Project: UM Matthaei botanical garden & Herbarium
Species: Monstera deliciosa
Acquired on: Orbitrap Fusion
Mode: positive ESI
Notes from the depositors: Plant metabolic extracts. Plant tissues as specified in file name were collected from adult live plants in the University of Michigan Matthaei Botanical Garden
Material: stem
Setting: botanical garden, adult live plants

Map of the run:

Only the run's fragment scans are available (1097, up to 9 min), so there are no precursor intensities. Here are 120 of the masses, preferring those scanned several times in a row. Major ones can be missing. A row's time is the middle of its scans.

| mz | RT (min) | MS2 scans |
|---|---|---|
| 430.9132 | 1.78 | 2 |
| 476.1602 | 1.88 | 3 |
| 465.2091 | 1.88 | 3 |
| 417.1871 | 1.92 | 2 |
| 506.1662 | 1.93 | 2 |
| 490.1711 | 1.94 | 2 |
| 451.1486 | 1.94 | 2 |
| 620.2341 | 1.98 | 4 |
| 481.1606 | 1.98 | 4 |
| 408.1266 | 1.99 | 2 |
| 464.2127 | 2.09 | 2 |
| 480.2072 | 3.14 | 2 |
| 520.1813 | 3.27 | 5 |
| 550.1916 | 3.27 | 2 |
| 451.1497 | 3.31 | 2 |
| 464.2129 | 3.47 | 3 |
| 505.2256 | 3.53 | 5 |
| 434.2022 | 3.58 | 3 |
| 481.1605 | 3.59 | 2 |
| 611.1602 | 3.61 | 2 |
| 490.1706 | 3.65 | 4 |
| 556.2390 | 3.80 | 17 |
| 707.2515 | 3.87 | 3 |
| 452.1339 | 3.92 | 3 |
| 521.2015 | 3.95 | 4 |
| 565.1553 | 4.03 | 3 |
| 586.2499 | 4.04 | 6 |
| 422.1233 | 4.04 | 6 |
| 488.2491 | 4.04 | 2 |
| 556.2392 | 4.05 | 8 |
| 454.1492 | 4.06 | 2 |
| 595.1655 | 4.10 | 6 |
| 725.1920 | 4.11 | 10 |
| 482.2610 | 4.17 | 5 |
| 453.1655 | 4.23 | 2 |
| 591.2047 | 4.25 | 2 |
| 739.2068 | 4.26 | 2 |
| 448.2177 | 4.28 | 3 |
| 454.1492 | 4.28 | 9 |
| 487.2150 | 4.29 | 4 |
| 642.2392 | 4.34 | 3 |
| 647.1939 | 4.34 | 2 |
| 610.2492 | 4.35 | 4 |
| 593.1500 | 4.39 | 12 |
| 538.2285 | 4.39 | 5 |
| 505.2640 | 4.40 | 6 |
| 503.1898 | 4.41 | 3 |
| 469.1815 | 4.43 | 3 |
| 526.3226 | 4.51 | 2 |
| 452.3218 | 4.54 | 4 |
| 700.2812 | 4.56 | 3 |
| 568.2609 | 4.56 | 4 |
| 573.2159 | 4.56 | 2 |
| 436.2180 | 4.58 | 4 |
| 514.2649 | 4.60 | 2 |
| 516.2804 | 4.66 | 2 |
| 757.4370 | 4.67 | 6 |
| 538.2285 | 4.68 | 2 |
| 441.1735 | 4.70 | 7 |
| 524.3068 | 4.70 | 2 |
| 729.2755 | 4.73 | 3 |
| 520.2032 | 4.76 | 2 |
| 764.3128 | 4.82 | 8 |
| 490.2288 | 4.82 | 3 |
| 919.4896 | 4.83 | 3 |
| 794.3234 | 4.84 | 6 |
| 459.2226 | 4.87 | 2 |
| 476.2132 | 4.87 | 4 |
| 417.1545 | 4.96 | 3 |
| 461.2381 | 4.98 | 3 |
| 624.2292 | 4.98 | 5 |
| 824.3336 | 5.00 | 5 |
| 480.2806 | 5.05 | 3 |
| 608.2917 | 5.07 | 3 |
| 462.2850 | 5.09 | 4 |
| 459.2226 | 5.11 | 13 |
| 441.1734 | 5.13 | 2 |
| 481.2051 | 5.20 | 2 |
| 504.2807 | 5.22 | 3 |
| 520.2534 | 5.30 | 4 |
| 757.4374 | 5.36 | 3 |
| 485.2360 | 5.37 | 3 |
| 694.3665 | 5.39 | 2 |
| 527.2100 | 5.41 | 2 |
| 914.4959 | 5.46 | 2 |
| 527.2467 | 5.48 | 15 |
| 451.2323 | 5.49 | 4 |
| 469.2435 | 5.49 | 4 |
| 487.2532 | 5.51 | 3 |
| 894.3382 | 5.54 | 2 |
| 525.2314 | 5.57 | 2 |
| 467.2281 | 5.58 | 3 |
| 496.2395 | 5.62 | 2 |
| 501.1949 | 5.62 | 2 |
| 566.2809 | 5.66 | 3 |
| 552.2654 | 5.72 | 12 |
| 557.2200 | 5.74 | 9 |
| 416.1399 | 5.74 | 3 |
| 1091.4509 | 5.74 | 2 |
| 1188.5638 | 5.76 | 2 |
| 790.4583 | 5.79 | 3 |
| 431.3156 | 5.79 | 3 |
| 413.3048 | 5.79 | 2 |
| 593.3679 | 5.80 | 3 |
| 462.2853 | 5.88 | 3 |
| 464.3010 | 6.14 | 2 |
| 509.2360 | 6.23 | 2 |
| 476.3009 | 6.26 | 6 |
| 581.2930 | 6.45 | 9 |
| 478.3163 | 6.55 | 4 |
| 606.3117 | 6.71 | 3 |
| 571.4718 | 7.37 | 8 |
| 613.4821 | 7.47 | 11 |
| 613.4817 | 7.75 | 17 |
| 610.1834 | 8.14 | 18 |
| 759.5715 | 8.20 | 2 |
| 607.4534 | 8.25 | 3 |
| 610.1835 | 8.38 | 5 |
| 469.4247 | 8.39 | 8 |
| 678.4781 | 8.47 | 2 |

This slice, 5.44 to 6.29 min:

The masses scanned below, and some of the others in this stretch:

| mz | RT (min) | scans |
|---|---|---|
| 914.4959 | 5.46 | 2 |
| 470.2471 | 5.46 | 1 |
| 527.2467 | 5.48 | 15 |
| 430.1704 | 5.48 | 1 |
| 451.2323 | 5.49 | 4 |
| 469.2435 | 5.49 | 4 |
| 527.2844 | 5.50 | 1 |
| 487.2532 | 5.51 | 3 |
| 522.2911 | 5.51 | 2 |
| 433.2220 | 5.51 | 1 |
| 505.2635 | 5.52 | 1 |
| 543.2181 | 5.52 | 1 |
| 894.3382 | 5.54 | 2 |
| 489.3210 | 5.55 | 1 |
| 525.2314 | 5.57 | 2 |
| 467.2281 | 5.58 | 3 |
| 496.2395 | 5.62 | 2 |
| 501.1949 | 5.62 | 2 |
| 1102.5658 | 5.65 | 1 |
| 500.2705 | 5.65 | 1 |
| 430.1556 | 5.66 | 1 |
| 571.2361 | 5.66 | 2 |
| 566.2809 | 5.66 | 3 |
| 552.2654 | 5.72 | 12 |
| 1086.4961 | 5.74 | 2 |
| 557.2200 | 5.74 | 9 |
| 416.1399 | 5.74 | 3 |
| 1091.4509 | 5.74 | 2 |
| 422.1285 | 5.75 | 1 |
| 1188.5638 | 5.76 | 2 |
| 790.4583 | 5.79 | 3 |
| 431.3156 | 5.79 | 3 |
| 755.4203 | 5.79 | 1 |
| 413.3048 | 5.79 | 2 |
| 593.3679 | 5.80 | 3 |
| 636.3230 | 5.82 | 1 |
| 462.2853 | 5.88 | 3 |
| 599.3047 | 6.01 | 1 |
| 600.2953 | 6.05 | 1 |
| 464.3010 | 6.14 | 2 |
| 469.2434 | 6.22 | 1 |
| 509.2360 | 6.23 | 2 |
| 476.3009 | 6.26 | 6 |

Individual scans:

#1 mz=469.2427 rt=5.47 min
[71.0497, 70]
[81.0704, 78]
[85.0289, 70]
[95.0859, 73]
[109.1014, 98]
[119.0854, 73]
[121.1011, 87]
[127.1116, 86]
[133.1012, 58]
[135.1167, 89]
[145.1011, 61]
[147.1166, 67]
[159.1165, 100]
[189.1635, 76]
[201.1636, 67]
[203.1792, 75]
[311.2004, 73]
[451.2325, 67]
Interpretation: Ion formula probably C24H37O9+.
Fragment ions: 71.0497 = C4H7O+; 81.0704 = C6H9+; 85.0289 = C4H5O2+; 95.0859 = C7H11+; 109.1014 = C8H13+; 119.0854 = C9H11+; 121.1011 = C9H13+; 127.1116 = C8H15O+; 133.1012 = C10H13+; 135.1167 = C10H15+; 145.1011 = C11H13+; 147.1166 = C11H15+; 159.1165 = C12H15+; 189.1635 = C14H21+; 201.1636 = C15H21+; 203.1792 = C15H23+; 311.2004 = C21H27O2+; 451.2325 = C24H35O8+

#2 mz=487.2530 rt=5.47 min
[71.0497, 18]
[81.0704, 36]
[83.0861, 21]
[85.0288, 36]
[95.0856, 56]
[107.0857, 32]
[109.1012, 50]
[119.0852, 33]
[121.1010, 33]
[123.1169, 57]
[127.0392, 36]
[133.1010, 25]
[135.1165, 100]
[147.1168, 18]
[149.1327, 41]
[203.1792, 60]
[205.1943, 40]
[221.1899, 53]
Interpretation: Composition C24H39O10+; not identified further.
Fragment ions: 71.0497 = C4H7O+; 81.0704 = C6H9+; 83.0861 = C6H11+; 85.0288 = C4H5O2+; 95.0856 = C7H11+; 107.0857 = C8H11+; 109.1012 = C8H13+; 119.0852 = C9H11+; 121.1010 = C9H13+; 123.1169 = C9H15+; 127.0392 = C6H7O3+; 133.1010 = C10H13+; 135.1165 = C10H15+; 147.1168 = C11H15+; 149.1327 = C11H17+; 203.1792 = C15H23+; 205.1943 = C15H25+; 221.1899 = C15H25O+

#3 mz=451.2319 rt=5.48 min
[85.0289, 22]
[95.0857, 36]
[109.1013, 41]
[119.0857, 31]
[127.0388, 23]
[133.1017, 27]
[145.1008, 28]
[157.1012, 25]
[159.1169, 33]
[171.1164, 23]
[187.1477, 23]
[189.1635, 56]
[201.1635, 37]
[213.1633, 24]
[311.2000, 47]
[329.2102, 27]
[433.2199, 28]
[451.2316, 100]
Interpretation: Ion formula probably C24H35O8+.
Fragment ions: 85.0289 = C4H5O2+; 95.0857 = C7H11+; 109.1013 = C8H13+; 119.0857 = C9H11+; 127.0388 = C6H7O3+; 133.1017 = C10H13+; 145.1008 = C11H13+; 157.1012 = C12H13+; 159.1169 = C12H15+; 171.1164 = C13H15+; 187.1477 = C14H19+; 189.1635 = C14H21+; 201.1635 = C15H21+; 213.1633 = C16H21+; 311.2000 = C21H27O2+; 329.2102 = C21H29O3+; 451.2316 = precursor

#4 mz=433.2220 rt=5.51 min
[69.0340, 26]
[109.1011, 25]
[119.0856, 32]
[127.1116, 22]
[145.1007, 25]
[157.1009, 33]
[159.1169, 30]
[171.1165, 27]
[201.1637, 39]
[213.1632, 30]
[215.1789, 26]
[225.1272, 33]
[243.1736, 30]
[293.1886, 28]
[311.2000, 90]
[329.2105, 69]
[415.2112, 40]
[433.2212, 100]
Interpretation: Composition C24H33O7+; not identified further.
Fragment ions: 69.0340 = C4H5O+; 109.1011 = C8H13+; 119.0856 = C9H11+; 127.1116 = C8H15O+; 145.1007 = C11H13+; 157.1009 = C12H13+; 159.1169 = C12H15+; 171.1165 = C13H15+; 201.1637 = C15H21+; 213.1632 = C16H21+; 215.1789 = C16H23+; 225.1272 = C16H17O+; 243.1736 = C17H23O+; 311.2000 = C21H27O2+; 329.2105 = C21H29O3+; 415.2112 = C24H31O6+; 433.2212 = precursor

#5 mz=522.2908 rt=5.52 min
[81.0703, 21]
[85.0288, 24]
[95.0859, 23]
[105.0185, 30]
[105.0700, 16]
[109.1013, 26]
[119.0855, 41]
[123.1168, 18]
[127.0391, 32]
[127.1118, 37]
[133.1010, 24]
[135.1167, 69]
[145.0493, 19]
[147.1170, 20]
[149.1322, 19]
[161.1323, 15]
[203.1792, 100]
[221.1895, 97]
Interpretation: Likely formula C24H40O11 ([M+NH4]+, ion C24H44NO11+).
Fragment ions: 81.0703 = C6H9+; 85.0288 = C4H5O2+; 95.0859 = C7H11+; 105.0185 = C3H5O4+; 105.0700 = C8H9+; 109.1013 = C8H13+; 119.0855 = C9H11+; 123.1168 = C9H15+; 127.0391 = C6H7O3+; 127.1118 = C8H15O+; 133.1010 = C10H13+; 135.1167 = C10H15+; 145.0493 = C6H9O4+; 147.1170 = C11H15+; 149.1322 = C11H17+; 161.1323 = C12H17+; 203.1792 = C15H23+; 221.1895 = C15H25O+

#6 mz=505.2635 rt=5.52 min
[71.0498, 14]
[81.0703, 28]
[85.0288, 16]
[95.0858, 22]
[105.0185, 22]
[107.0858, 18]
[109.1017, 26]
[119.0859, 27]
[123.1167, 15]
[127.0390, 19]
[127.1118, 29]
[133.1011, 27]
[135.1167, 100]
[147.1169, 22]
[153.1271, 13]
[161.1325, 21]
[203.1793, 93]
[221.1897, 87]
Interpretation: Appears at about the same time as scan 5, and the two masses fit one molecule, C24H40O11, as [M+NH4]+ there and [M+H]+ here. So this ion is probably C24H41O11+.
Fragment ions: 71.0498 = C4H7O+; 81.0703 = C6H9+; 85.0288 = C4H5O2+; 95.0858 = C7H11+; 105.0185 = C3H5O4+; 107.0858 = C8H11+; 109.1017 = C8H13+; 119.0859 = C9H11+; 123.1167 = C9H15+; 127.0390 = C6H7O3+; 127.1118 = C8H15O+; 133.1011 = C10H13+; 135.1167 = C10H15+; 147.1169 = C11H15+; 153.1271 = C10H17O+; 161.1325 = C12H17+; 203.1793 = C15H23+; 221.1897 = C15H25O+

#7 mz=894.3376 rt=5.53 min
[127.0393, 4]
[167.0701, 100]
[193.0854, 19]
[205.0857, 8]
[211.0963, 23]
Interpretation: Likely formula C42H52O20 ([M+NH4]+, ion C42H56NO20+).
Fragment ions: 127.0393 = C6H7O3+; 167.0701 = C9H11O3+; 193.0854 = C11H13O3+; 205.0857 = C12H13O3+; 211.0963 = C11H15O4+

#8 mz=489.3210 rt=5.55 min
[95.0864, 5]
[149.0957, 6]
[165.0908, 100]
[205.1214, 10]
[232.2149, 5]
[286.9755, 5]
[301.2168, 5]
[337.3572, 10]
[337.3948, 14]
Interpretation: Ion formula probably C29H45O6+.
Fragment ions: 95.0864 = C7H11+; 149.0957 = C10H13O+; 165.0908 = C10H13O2+; 205.1214 = C13H17O2+; 301.2168 = C20H29O2+

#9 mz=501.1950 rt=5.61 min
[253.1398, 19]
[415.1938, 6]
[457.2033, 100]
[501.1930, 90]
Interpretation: Ion formula probably C21H34NaO12+.
Fragment ions: 253.1398 = C12H22NaO4+; 415.1938 = C18H32NaO9+; 457.2033 = C20H34NaO10+; 501.1930 = precursor

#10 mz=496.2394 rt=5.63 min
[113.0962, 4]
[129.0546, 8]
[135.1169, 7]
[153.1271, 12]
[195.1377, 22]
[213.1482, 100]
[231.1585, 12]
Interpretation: Likely formula C21H34O12 ([M+NH4]+, ion C21H38NO12+).
Fragment ions: 113.0962 = C7H13O+; 129.0546 = C6H9O3+; 135.1169 = C10H15+; 153.1271 = C10H17O+; 195.1377 = C12H19O2+; 213.1482 = C12H21O3+; 231.1585 = C12H23O4+

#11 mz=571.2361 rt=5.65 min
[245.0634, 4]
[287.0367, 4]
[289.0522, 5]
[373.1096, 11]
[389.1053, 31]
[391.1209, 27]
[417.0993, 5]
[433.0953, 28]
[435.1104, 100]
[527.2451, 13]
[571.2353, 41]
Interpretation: Likely formula C25H40O13 ([M+Na]+, ion C25H40NaO13+).
Fragment ions: 245.0634 = C8H14NaO7+; 287.0367 = C9H12NaO9+; 289.0522 = C9H14NaO9+; 373.1096 = C14H22NaO10+; 389.1053 = C14H22NaO11+; 391.1209 = C14H24NaO11+; 417.0993 = C15H22NaO12+; 433.0953 = C15H22NaO13+; 435.1104 = C15H24NaO13+; 527.2451 = C24H40NaO11+; 571.2353 = precursor

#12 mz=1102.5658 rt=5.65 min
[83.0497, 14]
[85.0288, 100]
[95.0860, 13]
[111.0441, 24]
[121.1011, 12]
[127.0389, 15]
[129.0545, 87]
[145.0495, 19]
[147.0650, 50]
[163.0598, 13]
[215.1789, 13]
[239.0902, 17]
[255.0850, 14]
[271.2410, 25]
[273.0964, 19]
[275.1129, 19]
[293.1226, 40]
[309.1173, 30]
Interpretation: Putatively Capsianoside ii (C50H84O25, [M+NH4]+): C=CC(C)(CCC=C(C)CCC=C(C)CCC=C(C)COC1OC(C)C(O)C(OC2OC(COC3OC(C)C(O)C(O)C3O)C(O)C(O)C2O)C1O)OC1OC(CO)C(O)C(O)C1OC1OC(CO)C(O)C(O)C1O No standard was run, so an isomer is possible.
Fragment ions: 83.0497 = C5H7O+; 85.0288 = C4H5O2+; 95.0860 = C7H11+; 111.0441 = C6H7O2+; 121.1011 = C9H13+; 127.0389 = C6H7O3+; 129.0545 = C6H9O3+; 145.0495 = C6H9O4+; 147.0650 = C6H11O4+; 163.0598 = C6H11O5+; 215.1789 = C16H23+; 271.2410 = C20H31+; 273.0964 = C12H17O7+; 275.1129 = C12H19O7+; 293.1226 = C12H21O8+; 309.1173 = C12H21O9+

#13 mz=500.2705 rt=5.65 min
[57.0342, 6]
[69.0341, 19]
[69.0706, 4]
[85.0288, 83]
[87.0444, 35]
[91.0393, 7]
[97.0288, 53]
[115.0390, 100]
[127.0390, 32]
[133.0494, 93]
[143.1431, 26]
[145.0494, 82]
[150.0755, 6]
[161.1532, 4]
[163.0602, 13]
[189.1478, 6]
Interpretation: Ion formula probably C21H42NO12+.
Fragment ions: 57.0342 = C3H5O+; 69.0341 = C4H5O+; 69.0706 = C5H9+; 85.0288 = C4H5O2+; 87.0444 = C4H7O2+; 91.0393 = C3H7O3+; 97.0288 = C5H5O2+; 115.0390 = C5H7O3+; 127.0390 = C6H7O3+; 133.0494 = C5H9O4+; 143.1431 = C9H19O+; 145.0494 = C6H9O4+; 150.0755 = C5H12NO4+; 161.1532 = C9H21O2+; 163.0602 = C6H11O5+; 189.1478 = C10H21O3+

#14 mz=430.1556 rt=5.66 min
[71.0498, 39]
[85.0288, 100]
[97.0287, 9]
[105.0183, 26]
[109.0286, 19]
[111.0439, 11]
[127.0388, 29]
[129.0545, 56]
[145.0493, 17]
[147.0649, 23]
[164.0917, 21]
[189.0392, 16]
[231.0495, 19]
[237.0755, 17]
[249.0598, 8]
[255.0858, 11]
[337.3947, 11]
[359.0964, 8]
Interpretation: Composition C15H28NO13+; not identified further. Class: Organooxygen compounds.
Fragment ions: 71.0498 = C4H7O+; 85.0288 = C4H5O2+; 97.0287 = C5H5O2+; 105.0183 = C3H5O4+; 109.0286 = C6H5O2+; 111.0439 = C6H7O2+; 127.0388 = C6H7O3+; 129.0545 = C6H9O3+; 145.0493 = C6H9O4+; 147.0649 = C6H11O4+; 164.0917 = C6H14NO4+; 189.0392 = C7H9O6+; 231.0495 = C9H11O7+; 237.0755 = C12H13O5+; 249.0598 = C9H13O8+; 255.0858 = C12H15O6+; 359.0964 = C15H19O10+

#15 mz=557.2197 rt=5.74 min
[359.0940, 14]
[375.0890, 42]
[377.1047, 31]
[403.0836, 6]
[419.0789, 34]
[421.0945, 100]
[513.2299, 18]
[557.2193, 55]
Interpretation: Ion formula probably C24H38NaO13+.
Fragment ions: 359.0940 = C13H20NaO10+; 375.0890 = C13H20NaO11+; 377.1047 = C13H22NaO11+; 403.0836 = C14H20NaO12+; 419.0789 = C14H20NaO13+; 421.0945 = C14H22NaO13+; 513.2299 = C23H38NaO11+; 557.2193 = precursor

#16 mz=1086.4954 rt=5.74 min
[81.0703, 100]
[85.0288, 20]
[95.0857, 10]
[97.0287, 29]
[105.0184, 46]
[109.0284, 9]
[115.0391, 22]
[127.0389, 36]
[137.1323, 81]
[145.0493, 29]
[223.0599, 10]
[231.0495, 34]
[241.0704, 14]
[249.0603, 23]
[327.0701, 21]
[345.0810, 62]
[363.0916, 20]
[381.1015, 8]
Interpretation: Likely formula C24H38O13 ([2M+NH4]+, ion C48H80NO26+). Class: Fatty Acyls. Another ion of the same compound would help confirm this.
Fragment ions: 81.0703 = C6H9+; 85.0288 = C4H5O2+; 95.0857 = C7H11+; 97.0287 = C5H5O2+; 105.0184 = C3H5O4+; 109.0284 = C6H5O2+; 115.0391 = C5H7O3+; 127.0389 = C6H7O3+; 137.1323 = C10H17+; 145.0493 = C6H9O4+; 223.0599 = C11H11O5+; 231.0495 = C9H11O7+; 241.0704 = C11H13O6+; 249.0603 = C9H13O8+; 327.0701 = C14H15O9+; 345.0810 = C14H17O10+; 363.0916 = C14H19O11+; 381.1015 = C14H21O12+

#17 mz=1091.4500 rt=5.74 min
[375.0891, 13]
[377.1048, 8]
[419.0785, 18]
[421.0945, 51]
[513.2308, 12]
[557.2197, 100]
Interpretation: Appears at about the same time as scan 16, and together they fit one molecule, C24H38O13, as [2M+NH4]+ there and [2M+Na]+ here. That would make the ion C48H76NaO26+.

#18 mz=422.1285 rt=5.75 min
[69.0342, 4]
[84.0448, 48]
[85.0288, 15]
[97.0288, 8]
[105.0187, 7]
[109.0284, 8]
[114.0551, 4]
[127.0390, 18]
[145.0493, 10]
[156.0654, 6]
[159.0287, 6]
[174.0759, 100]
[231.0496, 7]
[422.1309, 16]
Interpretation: Ion formula probably C16H24NO12+.
Fragment ions: 69.0342 = C4H5O+; 84.0448 = C4H6NO+; 85.0288 = C4H5O2+; 97.0288 = C5H5O2+; 105.0187 = C3H5O4+; 109.0284 = C6H5O2+; 114.0551 = C5H8NO2+; 127.0390 = C6H7O3+; 145.0493 = C6H9O4+; 156.0654 = C7H10NO3+; 159.0287 = C6H7O5+; 174.0759 = C7H12NO4+; 231.0496 = C9H11O7+; 422.1309 = precursor

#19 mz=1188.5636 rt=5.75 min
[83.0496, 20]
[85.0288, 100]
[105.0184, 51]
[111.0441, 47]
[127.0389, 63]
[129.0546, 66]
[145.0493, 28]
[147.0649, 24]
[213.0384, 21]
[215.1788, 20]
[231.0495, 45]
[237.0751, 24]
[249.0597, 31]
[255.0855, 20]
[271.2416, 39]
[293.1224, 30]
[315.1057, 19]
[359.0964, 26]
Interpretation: Likely formula C53H86O28 ([M+NH4]+, ion C53H90NO28+).
Fragment ions: 83.0496 = C5H7O+; 85.0288 = C4H5O2+; 105.0184 = C3H5O4+; 111.0441 = C6H7O2+; 127.0389 = C6H7O3+; 129.0546 = C6H9O3+; 145.0493 = C6H9O4+; 147.0649 = C6H11O4+; 213.0384 = C9H9O6+; 215.1788 = C16H23+; 231.0495 = C9H11O7+; 237.0751 = C12H13O5+; 249.0597 = C9H13O8+; 255.0855 = C12H15O6+; 271.2416 = C20H31+; 293.1224 = C12H21O8+; 359.0964 = C15H19O10+

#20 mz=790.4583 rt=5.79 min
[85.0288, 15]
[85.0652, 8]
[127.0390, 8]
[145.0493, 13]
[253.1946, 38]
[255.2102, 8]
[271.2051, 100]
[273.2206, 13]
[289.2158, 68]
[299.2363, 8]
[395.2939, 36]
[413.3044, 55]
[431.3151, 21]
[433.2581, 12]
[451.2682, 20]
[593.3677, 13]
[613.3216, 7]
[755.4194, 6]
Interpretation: Likely formula C39H64O15 ([M+NH4]+, ion C39H68NO15+).
Fragment ions: 85.0288 = C4H5O2+; 85.0652 = C5H9O+; 127.0390 = C6H7O3+; 145.0493 = C6H9O4+; 253.1946 = C19H25+; 255.2102 = C19H27+; 271.2051 = C19H27O+; 273.2206 = C19H29O+; 289.2158 = C19H29O2+; 299.2363 = C21H31O+; 395.2939 = C27H39O2+; 413.3044 = C27H41O3+; 431.3151 = C27H43O4+; 433.2581 = C25H37O6+; 451.2682 = C25H39O7+; 593.3677 = C33H53O9+; 613.3216 = C31H49O12+; 755.4194 = C39H63O14+

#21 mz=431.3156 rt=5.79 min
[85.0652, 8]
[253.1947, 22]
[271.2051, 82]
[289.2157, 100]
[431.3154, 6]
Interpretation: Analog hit: Chlorogenin | CC1CCC2(OC1)OC1CC3C4CC(O)C5CC(O)CCC5(C)C4CCC3(C)C1C2C | [M+H]+ | delta -2.0157 | -H2. Ion C27H43O4+, neutral C27H42O4. Likely change: two fewer hydrogens (one more ring or double bond). The formula is firmer than the structure.
Fragment ions: 253.1947 = C19H25+; 271.2051 = C19H27O+; 289.2157 = C19H29O2+; 431.3154 = precursor

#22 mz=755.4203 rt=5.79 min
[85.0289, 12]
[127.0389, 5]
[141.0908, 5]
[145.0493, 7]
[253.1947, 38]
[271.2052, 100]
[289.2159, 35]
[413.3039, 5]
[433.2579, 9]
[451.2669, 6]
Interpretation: Comes out with scan 20, and the two masses fit one molecule, C39H64O15, as [M+NH4]+ there and [M+H-H2O]+ here. The ion is then C39H63O14+.
Fragment ions: 85.0289 = C4H5O2+; 127.0389 = C6H7O3+; 141.0908 = C8H13O2+; 145.0493 = C6H9O4+; 253.1947 = C19H25+; 271.2052 = C19H27O+; 289.2159 = C19H29O2+; 413.3039 = C27H41O3+; 433.2579 = C25H37O6+; 451.2669 = C25H39O7+

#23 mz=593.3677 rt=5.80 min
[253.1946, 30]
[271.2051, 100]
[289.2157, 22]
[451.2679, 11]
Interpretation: Likely formula C33H52O9 ([M+H]+, ion C33H53O9+).
Fragment ions: 253.1946 = C19H25+; 271.2051 = C19H27O+; 289.2157 = C19H29O2+; 451.2679 = C25H39O7+

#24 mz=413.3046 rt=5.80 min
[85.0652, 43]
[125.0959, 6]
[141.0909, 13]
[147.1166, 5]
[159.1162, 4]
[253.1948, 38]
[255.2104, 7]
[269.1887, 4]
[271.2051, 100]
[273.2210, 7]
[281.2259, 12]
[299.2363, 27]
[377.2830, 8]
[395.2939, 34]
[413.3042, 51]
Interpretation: Comes out with scan 21, and the two masses fit one molecule, C27H42O4, as [M+H]+ there and [M+H-H2O]+ here. So this ion is probably C27H41O3+.
Fragment ions: 85.0652 = C5H9O+; 125.0959 = C8H13O+; 141.0909 = C8H13O2+; 147.1166 = C11H15+; 159.1162 = C12H15+; 253.1948 = C19H25+; 255.2104 = C19H27+; 269.1887 = C19H25O+; 271.2051 = C19H27O+; 273.2210 = C19H29O+; 281.2259 = C21H29+; 299.2363 = C21H31O+; 377.2830 = C27H37O+; 395.2939 = C27H39O2+; 413.3042 = precursor

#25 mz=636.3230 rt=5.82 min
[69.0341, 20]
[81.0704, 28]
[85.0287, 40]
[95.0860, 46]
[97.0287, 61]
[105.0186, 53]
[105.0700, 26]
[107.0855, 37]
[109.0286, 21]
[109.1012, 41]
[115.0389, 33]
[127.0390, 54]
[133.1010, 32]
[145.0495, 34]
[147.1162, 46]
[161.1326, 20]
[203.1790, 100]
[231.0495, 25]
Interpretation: Likely formula C29H46O14 ([M+NH4]+, ion C29H50NO14+).
Fragment ions: 69.0341 = C4H5O+; 81.0704 = C6H9+; 85.0287 = C4H5O2+; 95.0860 = C7H11+; 97.0287 = C5H5O2+; 105.0186 = C3H5O4+; 105.0700 = C8H9+; 107.0855 = C8H11+; 109.0286 = C6H5O2+; 109.1012 = C8H13+; 115.0389 = C5H7O3+; 127.0390 = C6H7O3+; 133.1010 = C10H13+; 145.0495 = C6H9O4+; 147.1162 = C11H15+; 161.1326 = C12H17+; 203.1790 = C15H23+; 231.0495 = C9H11O7+

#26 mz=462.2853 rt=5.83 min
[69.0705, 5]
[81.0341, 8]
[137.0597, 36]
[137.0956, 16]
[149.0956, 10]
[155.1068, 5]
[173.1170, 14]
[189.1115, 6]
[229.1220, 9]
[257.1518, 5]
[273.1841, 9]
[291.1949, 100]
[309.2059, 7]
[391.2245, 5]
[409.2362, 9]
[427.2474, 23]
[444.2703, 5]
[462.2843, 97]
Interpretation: Composition C26H40NO6+; not identified further.
Fragment ions: 69.0705 = C5H9+; 81.0341 = C5H5O+; 137.0597 = C8H9O2+; 137.0956 = C9H13O+; 149.0956 = C10H13O+; 155.1068 = C9H15O2+; 173.1170 = C9H17O3+; 189.1115 = C9H17O4+; 229.1220 = C15H17O2+; 273.1841 = C18H25O2+; 291.1949 = C18H27O3+; 309.2059 = C18H29O4+; 409.2362 = C26H33O4+; 427.2474 = C26H35O5+; 462.2843 = precursor

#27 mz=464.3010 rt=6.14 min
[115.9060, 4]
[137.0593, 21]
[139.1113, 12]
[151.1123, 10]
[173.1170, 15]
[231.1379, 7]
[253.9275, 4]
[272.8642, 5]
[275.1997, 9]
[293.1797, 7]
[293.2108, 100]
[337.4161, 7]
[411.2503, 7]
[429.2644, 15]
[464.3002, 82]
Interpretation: Composition C26H42NO6+; not identified further.
Fragment ions: 137.0593 = C8H9O2+; 139.1113 = C9H15O+; 151.1123 = C10H15O+; 173.1170 = C9H17O3+; 231.1379 = C15H19O2+; 275.1997 = C18H27O2+; 293.2108 = C18H29O3+; 429.2644 = C26H37O5+; 464.3002 = precursor

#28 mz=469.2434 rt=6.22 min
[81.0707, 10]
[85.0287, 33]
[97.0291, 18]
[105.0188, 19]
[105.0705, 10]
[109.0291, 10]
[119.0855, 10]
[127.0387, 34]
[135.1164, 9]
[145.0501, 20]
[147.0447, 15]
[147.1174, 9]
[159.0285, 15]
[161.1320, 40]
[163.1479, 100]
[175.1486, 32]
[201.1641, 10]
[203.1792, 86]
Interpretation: Composition C24H37O9+; not identified further.
Fragment ions: 81.0707 = C6H9+; 85.0287 = C4H5O2+; 97.0291 = C5H5O2+; 105.0188 = C3H5O4+; 105.0705 = C8H9+; 109.0291 = C6H5O2+; 119.0855 = C9H11+; 127.0387 = C6H7O3+; 135.1164 = C10H15+; 145.0501 = C6H9O4+; 147.0447 = C9H7O2+; 147.1174 = C11H15+; 159.0285 = C6H7O5+; 161.1320 = C12H17+; 163.1479 = C12H19+; 175.1486 = C13H19+; 201.1641 = C15H21+; 203.1792 = C15H23+

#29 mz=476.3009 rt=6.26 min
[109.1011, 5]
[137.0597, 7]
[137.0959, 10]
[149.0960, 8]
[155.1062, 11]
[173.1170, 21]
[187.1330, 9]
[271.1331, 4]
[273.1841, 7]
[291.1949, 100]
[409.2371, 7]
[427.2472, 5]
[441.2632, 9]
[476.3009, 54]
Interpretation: Composition C27H42NO6+; not identified further.
Fragment ions: 109.1011 = C8H13+; 137.0597 = C8H9O2+; 137.0959 = C9H13O+; 149.0960 = C10H13O+; 155.1062 = C9H15O2+; 173.1170 = C9H17O3+; 187.1330 = C10H19O3+; 271.1331 = C17H19O3+; 273.1841 = C18H25O2+; 291.1949 = C18H27O3+; 409.2371 = C26H33O4+; 427.2472 = C26H35O5+; 441.2632 = C27H37O5+; 476.3009 = precursor

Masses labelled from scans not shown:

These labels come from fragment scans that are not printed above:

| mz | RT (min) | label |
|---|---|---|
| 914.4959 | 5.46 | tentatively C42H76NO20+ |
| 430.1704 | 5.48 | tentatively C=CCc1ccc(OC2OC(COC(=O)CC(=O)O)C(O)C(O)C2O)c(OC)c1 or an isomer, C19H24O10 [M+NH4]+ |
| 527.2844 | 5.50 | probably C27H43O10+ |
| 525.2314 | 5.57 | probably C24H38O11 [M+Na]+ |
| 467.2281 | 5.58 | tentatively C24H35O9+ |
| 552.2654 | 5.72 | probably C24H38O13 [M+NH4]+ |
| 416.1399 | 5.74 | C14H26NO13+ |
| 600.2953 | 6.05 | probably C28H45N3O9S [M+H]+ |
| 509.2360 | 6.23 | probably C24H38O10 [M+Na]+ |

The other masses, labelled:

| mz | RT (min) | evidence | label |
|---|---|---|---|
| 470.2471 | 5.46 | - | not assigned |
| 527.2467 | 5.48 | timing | probably [M+Na]+ of the molecule that gives 505.2635 (C24H40O11) |
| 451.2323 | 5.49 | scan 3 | tentatively C24H35O8+ |
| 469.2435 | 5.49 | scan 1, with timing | probably [M+H-2H2O]+ of the molecule that gives 505.2635 (C24H40O11) |
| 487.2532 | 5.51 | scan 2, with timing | probably [M+H-H2O]+ of the molecule that gives 505.2635 (C24H40O11) |
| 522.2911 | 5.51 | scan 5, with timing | probably [M+NH4]+ of the molecule that gives 505.2635 (C24H40O11) |
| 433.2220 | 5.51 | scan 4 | C24H33O7+ |
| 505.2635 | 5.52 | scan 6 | probably C24H40O11 [M+H]+ |
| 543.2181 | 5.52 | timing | probably [M+K]+ of the molecule that gives 505.2635 (C24H40O11) |
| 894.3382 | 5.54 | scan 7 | probably C42H52O20 [M+NH4]+ |
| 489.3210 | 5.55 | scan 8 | tentatively C29H45O6+ |
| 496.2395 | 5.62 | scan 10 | probably C21H34O12 [M+NH4]+ |
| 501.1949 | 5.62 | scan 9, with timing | probably [M+Na]+ of the molecule that gives 496.2395 (C21H34O12) |
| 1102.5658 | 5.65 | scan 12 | putatively Capsianoside ii or an isomer, C50H84O25 [M+NH4]+ |
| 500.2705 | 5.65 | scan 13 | tentatively C21H42NO12+ |
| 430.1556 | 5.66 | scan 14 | C15H28NO13+ |
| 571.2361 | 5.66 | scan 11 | probably C25H40O13 [M+Na]+ |
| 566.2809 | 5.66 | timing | probably [M+NH4]+ of the molecule that gives 571.2361 (C25H40O13) |
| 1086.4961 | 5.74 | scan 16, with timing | probably [2M+NH4]+ of the molecule that gives 552.2654 (C24H38O13) |
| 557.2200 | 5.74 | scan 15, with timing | probably [M+Na]+ of the molecule that gives 552.2654 (C24H38O13) |
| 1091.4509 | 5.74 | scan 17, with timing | probably [2M+Na]+ of the molecule that gives 552.2654 (C24H38O13) |
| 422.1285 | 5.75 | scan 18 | tentatively C16H24NO12+ |
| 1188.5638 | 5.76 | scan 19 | probably C53H86O28 [M+NH4]+ |
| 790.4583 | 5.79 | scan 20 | probably C39H64O15 [M+NH4]+ |
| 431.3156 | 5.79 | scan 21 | probably C27H42O4 [M+H]+ |
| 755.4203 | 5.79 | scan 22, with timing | probably [M+H-H2O]+ of the molecule that gives 790.4583 (C39H64O15) |
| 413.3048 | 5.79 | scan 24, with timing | probably [M+H-H2O]+ of the molecule that gives 431.3156 (C27H42O4) |
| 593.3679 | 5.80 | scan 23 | probably C33H52O9 [M+H]+ |
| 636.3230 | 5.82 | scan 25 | probably C29H46O14 [M+NH4]+ |
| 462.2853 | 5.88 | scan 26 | C26H40NO6+ |
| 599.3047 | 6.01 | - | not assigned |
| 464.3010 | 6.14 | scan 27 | C26H42NO6+ |
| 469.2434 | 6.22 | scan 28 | C24H37O9+ |
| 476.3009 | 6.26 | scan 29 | C27H42NO6+ |

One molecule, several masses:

- At 5.52 min, 6 masses probably come from one molecule, C24H40O11: 505.2635 [M+H]+, 527.2467 [M+Na]+, 522.2911 [M+NH4]+, 543.2181 [M+K]+, 487.2532 [M+H-H2O]+ and 469.2435 [M+H-2H2O]+.
- At 5.62 min, 2 masses probably come from one molecule, C21H34O12: 496.2395 [M+NH4]+ and 501.1949 [M+Na]+.
- At 5.66 min, 2 masses probably come from one molecule, C25H40O13: 571.2361 [M+Na]+ and 566.2809 [M+NH4]+.
- At 5.72 min, 4 masses probably come from one molecule, C24H38O13: 552.2654 [M+NH4]+, 557.2200 [M+Na]+, 1091.4509 [2M+Na]+ and 1086.4961 [2M+NH4]+.
- At 5.79 min, 2 masses probably come from one molecule, C39H64O15: 790.4583 [M+NH4]+ and 755.4203 [M+H-H2O]+.
- At 5.79 min, 2 masses probably come from one molecule, C27H42O4: 431.3156 [M+H]+ and 413.3048 [M+H-H2O]+.